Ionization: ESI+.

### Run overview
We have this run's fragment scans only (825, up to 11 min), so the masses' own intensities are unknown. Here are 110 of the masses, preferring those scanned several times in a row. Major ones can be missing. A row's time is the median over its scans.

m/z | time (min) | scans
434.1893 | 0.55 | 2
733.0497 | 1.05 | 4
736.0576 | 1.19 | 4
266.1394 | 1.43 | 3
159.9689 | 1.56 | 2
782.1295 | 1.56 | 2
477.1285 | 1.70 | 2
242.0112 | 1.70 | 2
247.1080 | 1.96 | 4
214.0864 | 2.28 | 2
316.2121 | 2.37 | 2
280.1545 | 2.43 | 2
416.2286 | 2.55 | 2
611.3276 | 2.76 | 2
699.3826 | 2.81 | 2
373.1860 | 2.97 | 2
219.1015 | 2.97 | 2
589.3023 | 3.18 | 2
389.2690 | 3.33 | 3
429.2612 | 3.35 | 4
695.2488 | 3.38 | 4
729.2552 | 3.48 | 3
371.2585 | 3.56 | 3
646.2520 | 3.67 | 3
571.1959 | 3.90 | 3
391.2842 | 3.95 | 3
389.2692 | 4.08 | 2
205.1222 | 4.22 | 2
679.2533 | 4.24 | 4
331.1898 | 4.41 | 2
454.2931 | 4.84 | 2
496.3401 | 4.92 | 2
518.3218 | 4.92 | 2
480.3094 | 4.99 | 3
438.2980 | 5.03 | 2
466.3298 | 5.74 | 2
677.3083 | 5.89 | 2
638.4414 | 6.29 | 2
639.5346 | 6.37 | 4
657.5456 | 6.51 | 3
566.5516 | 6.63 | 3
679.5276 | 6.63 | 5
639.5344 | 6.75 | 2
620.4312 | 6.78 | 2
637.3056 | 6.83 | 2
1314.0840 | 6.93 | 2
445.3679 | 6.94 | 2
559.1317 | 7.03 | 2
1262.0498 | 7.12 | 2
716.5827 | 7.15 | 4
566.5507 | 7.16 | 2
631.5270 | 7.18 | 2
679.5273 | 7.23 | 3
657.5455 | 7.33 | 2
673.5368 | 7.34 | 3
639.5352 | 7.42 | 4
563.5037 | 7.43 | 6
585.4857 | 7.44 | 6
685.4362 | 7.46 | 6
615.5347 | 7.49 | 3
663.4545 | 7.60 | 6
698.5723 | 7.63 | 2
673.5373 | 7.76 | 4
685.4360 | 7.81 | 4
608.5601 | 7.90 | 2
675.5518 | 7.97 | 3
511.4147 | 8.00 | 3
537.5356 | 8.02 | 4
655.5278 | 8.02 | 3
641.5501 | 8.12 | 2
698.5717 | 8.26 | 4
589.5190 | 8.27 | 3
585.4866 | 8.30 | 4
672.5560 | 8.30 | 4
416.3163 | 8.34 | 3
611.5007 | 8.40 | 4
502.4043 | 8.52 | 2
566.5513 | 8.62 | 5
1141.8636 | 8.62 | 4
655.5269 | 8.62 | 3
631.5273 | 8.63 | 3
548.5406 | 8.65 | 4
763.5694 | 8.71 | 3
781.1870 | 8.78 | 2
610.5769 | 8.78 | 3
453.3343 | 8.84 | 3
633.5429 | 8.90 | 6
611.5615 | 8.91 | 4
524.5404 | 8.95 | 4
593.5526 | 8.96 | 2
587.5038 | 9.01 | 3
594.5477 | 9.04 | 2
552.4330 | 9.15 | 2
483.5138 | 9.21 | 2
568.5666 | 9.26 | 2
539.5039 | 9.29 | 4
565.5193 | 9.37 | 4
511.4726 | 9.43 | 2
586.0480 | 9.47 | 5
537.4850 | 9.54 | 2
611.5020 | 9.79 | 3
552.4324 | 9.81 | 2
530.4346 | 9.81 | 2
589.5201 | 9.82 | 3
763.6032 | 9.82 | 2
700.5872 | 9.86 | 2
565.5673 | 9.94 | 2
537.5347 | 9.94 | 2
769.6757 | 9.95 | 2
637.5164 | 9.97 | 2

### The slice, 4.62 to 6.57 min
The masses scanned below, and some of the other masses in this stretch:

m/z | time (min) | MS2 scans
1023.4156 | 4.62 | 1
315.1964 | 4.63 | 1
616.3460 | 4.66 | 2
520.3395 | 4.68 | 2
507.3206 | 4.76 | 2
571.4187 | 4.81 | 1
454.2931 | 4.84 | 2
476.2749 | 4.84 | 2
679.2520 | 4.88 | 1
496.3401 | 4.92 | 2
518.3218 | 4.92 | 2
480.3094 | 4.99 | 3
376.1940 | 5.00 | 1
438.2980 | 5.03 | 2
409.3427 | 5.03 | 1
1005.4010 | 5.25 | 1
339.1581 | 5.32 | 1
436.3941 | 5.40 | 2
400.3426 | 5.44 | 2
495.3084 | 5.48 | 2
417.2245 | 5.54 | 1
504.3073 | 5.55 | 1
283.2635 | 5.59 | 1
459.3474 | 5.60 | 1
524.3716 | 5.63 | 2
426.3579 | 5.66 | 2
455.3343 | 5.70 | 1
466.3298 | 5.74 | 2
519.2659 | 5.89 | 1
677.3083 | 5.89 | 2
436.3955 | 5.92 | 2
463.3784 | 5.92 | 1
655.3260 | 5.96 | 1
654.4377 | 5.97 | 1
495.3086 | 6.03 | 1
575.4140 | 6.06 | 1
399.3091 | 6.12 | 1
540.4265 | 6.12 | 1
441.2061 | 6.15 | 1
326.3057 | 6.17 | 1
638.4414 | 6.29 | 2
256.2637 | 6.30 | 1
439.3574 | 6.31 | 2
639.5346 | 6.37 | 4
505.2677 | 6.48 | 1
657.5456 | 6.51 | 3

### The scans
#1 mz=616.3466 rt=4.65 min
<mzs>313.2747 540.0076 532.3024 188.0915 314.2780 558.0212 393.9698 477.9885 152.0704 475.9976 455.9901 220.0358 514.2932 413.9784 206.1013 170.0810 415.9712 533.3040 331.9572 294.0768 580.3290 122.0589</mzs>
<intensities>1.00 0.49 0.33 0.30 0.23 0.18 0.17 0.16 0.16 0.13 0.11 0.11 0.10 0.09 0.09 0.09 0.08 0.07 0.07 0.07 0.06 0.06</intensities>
Likely formula C27H54NO12P ([M+H]+, ion C27H55NO12P+).

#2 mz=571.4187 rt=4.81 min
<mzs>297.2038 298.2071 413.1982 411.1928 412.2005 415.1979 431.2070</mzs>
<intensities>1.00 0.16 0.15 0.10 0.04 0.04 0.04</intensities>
Composition C30H60NaO8+; not identified further. A better scan would help confirm this.
Peak assignments: 297.2038 = C15H30NaO4+

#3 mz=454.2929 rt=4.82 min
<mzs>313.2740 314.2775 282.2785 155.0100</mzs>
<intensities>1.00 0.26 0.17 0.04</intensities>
Fragments are those of a lysophosphatidylethanolamine. Mass fits LPE 16:0, C21H44NO7P, as [M+H]+.
Peak assignments: 155.0100 = C3H8O5P+; 282.2785 = C18H36NO+; 313.2740 = C19H37O3+

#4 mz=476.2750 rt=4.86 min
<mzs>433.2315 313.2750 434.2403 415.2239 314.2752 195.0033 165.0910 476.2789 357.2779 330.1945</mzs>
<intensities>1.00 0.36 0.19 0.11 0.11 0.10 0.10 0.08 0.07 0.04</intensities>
Appears at about the same time as scan 3, and the two masses fit one molecule, C21H44NO7P, as [M+H]+ there and [M+Na]+ here. A weak lead: LPE 16:0, C21H44NO7P, [M+Na]+.
Peak assignments: 165.0910 = C10H13O2+; 195.0033 = C3H9NaO6P+; 433.2315 = C19H39NaO7P+ (loss of C2H5N); 476.2789 = C21H44NNaO7P+ (precursor)

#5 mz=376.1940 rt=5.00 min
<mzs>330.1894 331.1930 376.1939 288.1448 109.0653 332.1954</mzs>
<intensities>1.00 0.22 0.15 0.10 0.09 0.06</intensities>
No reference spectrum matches. Candidate ion formulas, none certain: C21H30NO3S+, score 0.27. Mass differences fit CH2O2 to 330.1894.

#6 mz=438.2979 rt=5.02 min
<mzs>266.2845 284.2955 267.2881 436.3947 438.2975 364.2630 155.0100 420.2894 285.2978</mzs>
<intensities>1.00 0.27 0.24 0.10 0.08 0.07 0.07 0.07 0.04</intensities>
Probably LPE O-16:1, C21H44NO6P, as [M+H]+. A better scan would help confirm this.
Peak assignments: 155.0100 = C3H8O5P+; 266.2845 = C18H36N+; 284.2955 = C18H38NO+; 438.2975 = C21H45NO6P+ (precursor)

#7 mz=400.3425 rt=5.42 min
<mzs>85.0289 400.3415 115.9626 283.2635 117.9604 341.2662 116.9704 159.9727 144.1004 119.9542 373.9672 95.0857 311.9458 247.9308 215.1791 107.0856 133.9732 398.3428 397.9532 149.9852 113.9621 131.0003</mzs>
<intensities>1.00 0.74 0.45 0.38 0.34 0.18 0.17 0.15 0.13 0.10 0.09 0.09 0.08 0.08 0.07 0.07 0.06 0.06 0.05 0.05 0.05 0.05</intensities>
Composition C23H46NO4+; not identified further.

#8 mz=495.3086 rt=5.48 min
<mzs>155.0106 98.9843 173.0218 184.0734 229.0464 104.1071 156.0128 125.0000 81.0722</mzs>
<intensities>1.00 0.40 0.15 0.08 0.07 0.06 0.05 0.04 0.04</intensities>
Likely formula C24H47O8P ([M+H]+, ion C24H48O8P+). Class: Glycerophospholipids.
Peak assignments: 98.9843 = H4O4P+; 125.0000 = C2H6O4P+; 155.0106 = C3H8O5P+; 173.0218 = C3H10O6P+; 229.0464 = C6H14O7P+

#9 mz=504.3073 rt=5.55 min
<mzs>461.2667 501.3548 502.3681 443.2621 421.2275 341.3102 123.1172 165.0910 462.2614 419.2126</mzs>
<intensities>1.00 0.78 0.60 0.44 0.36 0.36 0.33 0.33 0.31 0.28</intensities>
Tentative composition C23H48NNaO7P+. A better scan would help confirm this.

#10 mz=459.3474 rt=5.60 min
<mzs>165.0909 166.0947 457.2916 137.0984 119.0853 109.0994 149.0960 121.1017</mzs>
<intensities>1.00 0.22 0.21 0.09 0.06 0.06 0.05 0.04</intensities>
Likely formula C29H46O4 ([M+H]+, ion C29H47O4+).
Peak assignments: 119.0853 = C9H11+; 121.1017 = C9H13+; 149.0960 = C10H13O+; 165.0909 = C10H13O2+

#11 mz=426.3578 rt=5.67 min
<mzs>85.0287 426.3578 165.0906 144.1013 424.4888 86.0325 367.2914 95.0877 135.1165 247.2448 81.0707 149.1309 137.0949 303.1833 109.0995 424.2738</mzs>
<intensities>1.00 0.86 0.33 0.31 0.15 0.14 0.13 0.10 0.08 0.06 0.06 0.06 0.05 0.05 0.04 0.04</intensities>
Composition C25H48NO4+; not identified further. Class: Fatty Acyls. A better scan would help confirm this.
Peak assignments: 81.0707 = C6H9+; 85.0287 = C4H5O2+; 135.1165 = C10H15+; 144.1013 = C7H14NO2+; 165.0906 = C10H13O2+; 426.3578 = C25H48NO4+ (precursor)

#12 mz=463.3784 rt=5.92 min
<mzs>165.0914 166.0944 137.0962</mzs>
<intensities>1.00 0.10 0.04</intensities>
Likely formula C29H50O4 ([M+H]+, ion C29H51O4+).
Peak assignments: 137.0962 = C9H13O+; 165.0914 = C10H13O2+
Ranked candidates for C29H50O4 [M+H]+: 48% Cc1c(C)c2c(c(C)c1O)CCC(C)(CCCC(C)CCCC(C)(O)CCCC(C)(C)O)O2; 4% Cc1c(C)c2c(c(C)c1O)CCC(C)(CCCC(C)CC(O)CC(C)CCCC(C)(C)O)O2; 48% not listed

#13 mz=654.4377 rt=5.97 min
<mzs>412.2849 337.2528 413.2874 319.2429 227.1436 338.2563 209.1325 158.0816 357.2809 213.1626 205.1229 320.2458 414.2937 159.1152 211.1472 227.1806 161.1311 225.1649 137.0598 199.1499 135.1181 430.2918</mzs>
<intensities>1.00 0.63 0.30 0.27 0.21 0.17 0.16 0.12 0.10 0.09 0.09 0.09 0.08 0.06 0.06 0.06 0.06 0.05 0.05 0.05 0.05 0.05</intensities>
Tentative composition C39H60NO7+.
Peak assignments: 137.0598 = C8H9O2+; 158.0816 = C7H12NO3+; 205.1229 = C13H17O2+; 209.1325 = C16H17+; 211.1472 = C16H19+; 227.1436 = C16H19O+; 319.2429 = C24H31+; 337.2528 = C24H33O+; 412.2849 = C26H38NO3+

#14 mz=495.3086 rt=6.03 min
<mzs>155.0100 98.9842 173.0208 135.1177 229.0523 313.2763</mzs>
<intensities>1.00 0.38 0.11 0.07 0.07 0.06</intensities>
Likely formula C24H47O8P ([M+H]+, ion C24H48O8P+). Class: Glycerophospholipids.
Peak assignments: 98.9842 = H4O4P+; 135.1177 = C10H15+; 155.0100 = C3H8O5P+; 173.0208 = C3H10O6P+

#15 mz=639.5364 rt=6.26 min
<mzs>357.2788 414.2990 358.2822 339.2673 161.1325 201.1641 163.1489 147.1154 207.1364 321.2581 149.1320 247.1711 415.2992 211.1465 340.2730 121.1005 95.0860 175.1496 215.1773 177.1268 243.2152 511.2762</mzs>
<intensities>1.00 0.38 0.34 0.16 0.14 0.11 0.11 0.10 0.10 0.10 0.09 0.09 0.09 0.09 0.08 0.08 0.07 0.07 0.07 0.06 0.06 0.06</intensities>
Tentative composition C42H71O4+.
Peak assignments: 95.0860 = C7H11+; 121.1005 = C9H13+; 149.1320 = C11H17+; 161.1325 = C12H17+; 163.1489 = C12H19+; 177.1268 = C12H17O+; 201.1641 = C15H21+; 321.2581 = C24H33+; 339.2673 = C24H35O+; 357.2788 = C24H37O2+

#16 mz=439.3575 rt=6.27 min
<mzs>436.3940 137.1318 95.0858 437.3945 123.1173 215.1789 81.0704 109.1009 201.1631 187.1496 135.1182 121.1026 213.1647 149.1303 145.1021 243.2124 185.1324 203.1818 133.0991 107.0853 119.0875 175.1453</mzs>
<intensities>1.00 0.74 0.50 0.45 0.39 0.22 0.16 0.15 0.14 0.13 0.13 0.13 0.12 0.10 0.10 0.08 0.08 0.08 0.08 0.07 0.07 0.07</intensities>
Composition C30H47O2+; not identified further.
Peak assignments: 81.0704 = C6H9+; 95.0858 = C7H11+; 107.0853 = C8H11+; 109.1009 = C8H13+; 123.1173 = C9H15+; 137.1318 = C10H17+; 145.1021 = C11H13+; 185.1324 = C14H17+; 201.1631 = C15H21+; 215.1789 = C16H23+
Ranked candidates for C30H48O3 [M+H-H2O]+: 10% Betulinic Acid, C=C(C)C1CCC2(C(=O)O)CCC3(C)C(CCC4C5(C)CCC(O)C(C)(C)C5CCC43C)C12; 90% not listed

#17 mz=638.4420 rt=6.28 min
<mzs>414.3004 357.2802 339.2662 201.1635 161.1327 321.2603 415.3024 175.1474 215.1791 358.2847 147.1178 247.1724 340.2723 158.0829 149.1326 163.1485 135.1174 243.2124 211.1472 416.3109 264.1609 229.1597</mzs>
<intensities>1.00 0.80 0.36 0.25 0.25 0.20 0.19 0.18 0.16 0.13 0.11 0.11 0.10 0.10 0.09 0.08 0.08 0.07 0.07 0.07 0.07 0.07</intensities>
Likely formula C39H59NO6 ([M+H]+, ion C39H60NO6+).

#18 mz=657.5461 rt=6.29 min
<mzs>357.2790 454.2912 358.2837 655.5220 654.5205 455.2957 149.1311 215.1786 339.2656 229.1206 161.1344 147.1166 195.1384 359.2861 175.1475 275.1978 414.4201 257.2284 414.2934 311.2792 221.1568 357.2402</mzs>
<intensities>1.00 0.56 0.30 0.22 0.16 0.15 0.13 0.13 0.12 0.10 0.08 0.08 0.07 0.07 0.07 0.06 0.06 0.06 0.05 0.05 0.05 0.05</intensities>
Tentative composition C42H73O5+. This spectrum alone may not be enough to confirm it.

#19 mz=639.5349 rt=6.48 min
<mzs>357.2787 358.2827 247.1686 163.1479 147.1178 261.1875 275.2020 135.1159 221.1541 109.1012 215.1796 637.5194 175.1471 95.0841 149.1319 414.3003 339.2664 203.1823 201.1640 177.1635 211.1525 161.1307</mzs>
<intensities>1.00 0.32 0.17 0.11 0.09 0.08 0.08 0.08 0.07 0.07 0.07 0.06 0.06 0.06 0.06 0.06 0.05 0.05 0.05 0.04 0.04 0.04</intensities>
Tentative composition C42H71O4+. Class: Steroids and steroid derivatives.
Peak assignments: 109.1012 = C8H13+; 135.1159 = C10H15+; 149.1319 = C11H17+; 163.1479 = C12H19+; 177.1635 = C13H21+; 201.1640 = C15H21+; 215.1796 = C16H23+; 221.1541 = C14H21O2+; 247.1686 = C16H23O2+; 357.2787 = C24H37O2+

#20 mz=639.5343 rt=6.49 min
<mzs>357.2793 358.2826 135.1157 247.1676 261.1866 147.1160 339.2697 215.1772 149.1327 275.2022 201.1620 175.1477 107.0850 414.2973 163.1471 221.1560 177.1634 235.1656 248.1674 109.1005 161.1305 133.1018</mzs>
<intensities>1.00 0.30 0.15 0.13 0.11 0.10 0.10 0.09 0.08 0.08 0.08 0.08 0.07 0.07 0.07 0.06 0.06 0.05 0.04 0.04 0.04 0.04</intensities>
Tentative composition C42H71O4+. Another ion of the same compound would help confirm this.
Peak assignments: 107.0850 = C8H11+; 109.1005 = C8H13+; 133.1018 = C10H13+; 147.1160 = C11H15+; 149.1327 = C11H17+; 163.1471 = C12H19+; 175.1477 = C13H19+; 177.1634 = C13H21+; 357.2793 = C24H37O2+

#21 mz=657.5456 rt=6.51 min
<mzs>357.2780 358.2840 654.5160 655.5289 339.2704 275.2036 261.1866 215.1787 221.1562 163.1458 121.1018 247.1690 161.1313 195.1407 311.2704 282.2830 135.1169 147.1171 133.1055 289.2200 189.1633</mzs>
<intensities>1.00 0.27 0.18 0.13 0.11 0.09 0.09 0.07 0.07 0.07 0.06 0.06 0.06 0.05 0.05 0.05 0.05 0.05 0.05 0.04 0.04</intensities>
Tentative composition C42H73O5+. Another ion of the same compound would help confirm this.
Peak assignments: 121.1018 = C9H13+; 135.1169 = C10H15+; 147.1171 = C11H15+; 189.1633 = C14H21+; 215.1787 = C16H23+; 247.1690 = C16H23O2+; 357.2780 = C24H37O2+

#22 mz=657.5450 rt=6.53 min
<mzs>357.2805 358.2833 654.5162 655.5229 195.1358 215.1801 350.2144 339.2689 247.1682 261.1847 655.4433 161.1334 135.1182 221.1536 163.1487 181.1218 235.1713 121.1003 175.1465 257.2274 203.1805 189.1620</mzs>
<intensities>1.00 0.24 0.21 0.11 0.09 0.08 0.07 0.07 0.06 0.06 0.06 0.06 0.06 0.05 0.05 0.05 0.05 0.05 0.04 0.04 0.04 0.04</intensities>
Composition C42H73O5+; not identified further.

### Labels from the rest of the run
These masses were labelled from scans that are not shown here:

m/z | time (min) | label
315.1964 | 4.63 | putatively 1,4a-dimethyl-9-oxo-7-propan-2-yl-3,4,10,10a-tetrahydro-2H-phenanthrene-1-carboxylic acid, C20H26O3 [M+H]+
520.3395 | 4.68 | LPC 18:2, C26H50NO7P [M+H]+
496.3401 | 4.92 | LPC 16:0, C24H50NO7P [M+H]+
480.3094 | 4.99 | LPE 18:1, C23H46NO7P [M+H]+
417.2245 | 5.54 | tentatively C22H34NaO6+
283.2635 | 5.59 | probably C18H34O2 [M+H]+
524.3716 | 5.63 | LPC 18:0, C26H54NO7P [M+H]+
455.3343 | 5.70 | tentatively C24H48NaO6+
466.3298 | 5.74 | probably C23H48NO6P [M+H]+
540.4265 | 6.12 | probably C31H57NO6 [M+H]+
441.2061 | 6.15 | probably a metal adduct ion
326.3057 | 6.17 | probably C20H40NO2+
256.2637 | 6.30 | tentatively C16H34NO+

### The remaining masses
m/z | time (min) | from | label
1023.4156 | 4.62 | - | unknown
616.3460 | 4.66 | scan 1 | probably C27H54NO12P [M+H]+
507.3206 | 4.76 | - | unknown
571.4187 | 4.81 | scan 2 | probably C30H60NaO8+
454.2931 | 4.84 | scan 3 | LPE 16:0, C21H44NO7P [M+H]+
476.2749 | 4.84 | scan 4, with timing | probably [M+Na]+ of the molecule that gives 454.2931 (LPE 16:0)
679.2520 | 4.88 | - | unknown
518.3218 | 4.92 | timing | probably [M+Na]+ of the molecule that gives 496.3401 (LPC 16:0)
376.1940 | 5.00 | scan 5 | unknown
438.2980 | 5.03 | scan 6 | likely LPE O-16:1, C21H44NO6P [M+H]+
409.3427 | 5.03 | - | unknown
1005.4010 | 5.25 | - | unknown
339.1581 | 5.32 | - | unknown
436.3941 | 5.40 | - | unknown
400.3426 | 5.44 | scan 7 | probably C23H46NO4+
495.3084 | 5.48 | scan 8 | probably C24H47O8P [M+H]+
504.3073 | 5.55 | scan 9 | tentatively C23H48NNaO7P+
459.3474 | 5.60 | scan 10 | probably C29H46O4 [M+H]+
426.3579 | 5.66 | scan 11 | probably C25H48NO4+
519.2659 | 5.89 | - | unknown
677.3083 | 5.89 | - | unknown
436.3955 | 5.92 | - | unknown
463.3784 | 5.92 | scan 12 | probably C29H50O4 [M+H]+
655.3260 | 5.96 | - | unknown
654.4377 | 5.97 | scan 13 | tentatively C39H60NO7+
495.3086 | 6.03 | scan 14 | probably C24H47O8P [M+H]+
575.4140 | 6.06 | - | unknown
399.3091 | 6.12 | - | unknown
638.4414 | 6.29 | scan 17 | probably C39H59NO6 [M+H]+
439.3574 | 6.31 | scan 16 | C30H47O2+
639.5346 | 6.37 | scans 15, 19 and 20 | tentatively C42H71O4+
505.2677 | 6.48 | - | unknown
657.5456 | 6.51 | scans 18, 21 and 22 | tentatively C42H73O5+

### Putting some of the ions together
- At 4.84 min, 2 masses probably come from one molecule, LPE 16:0 (C21H44NO7P): 454.2931 [M+H]+ and 476.2749 [M+Na]+.
- At 4.92 min, 2 masses probably come from one molecule, LPC 16:0 (C24H50NO7P): 496.3401 [M+H]+ and 518.3218 [M+Na]+.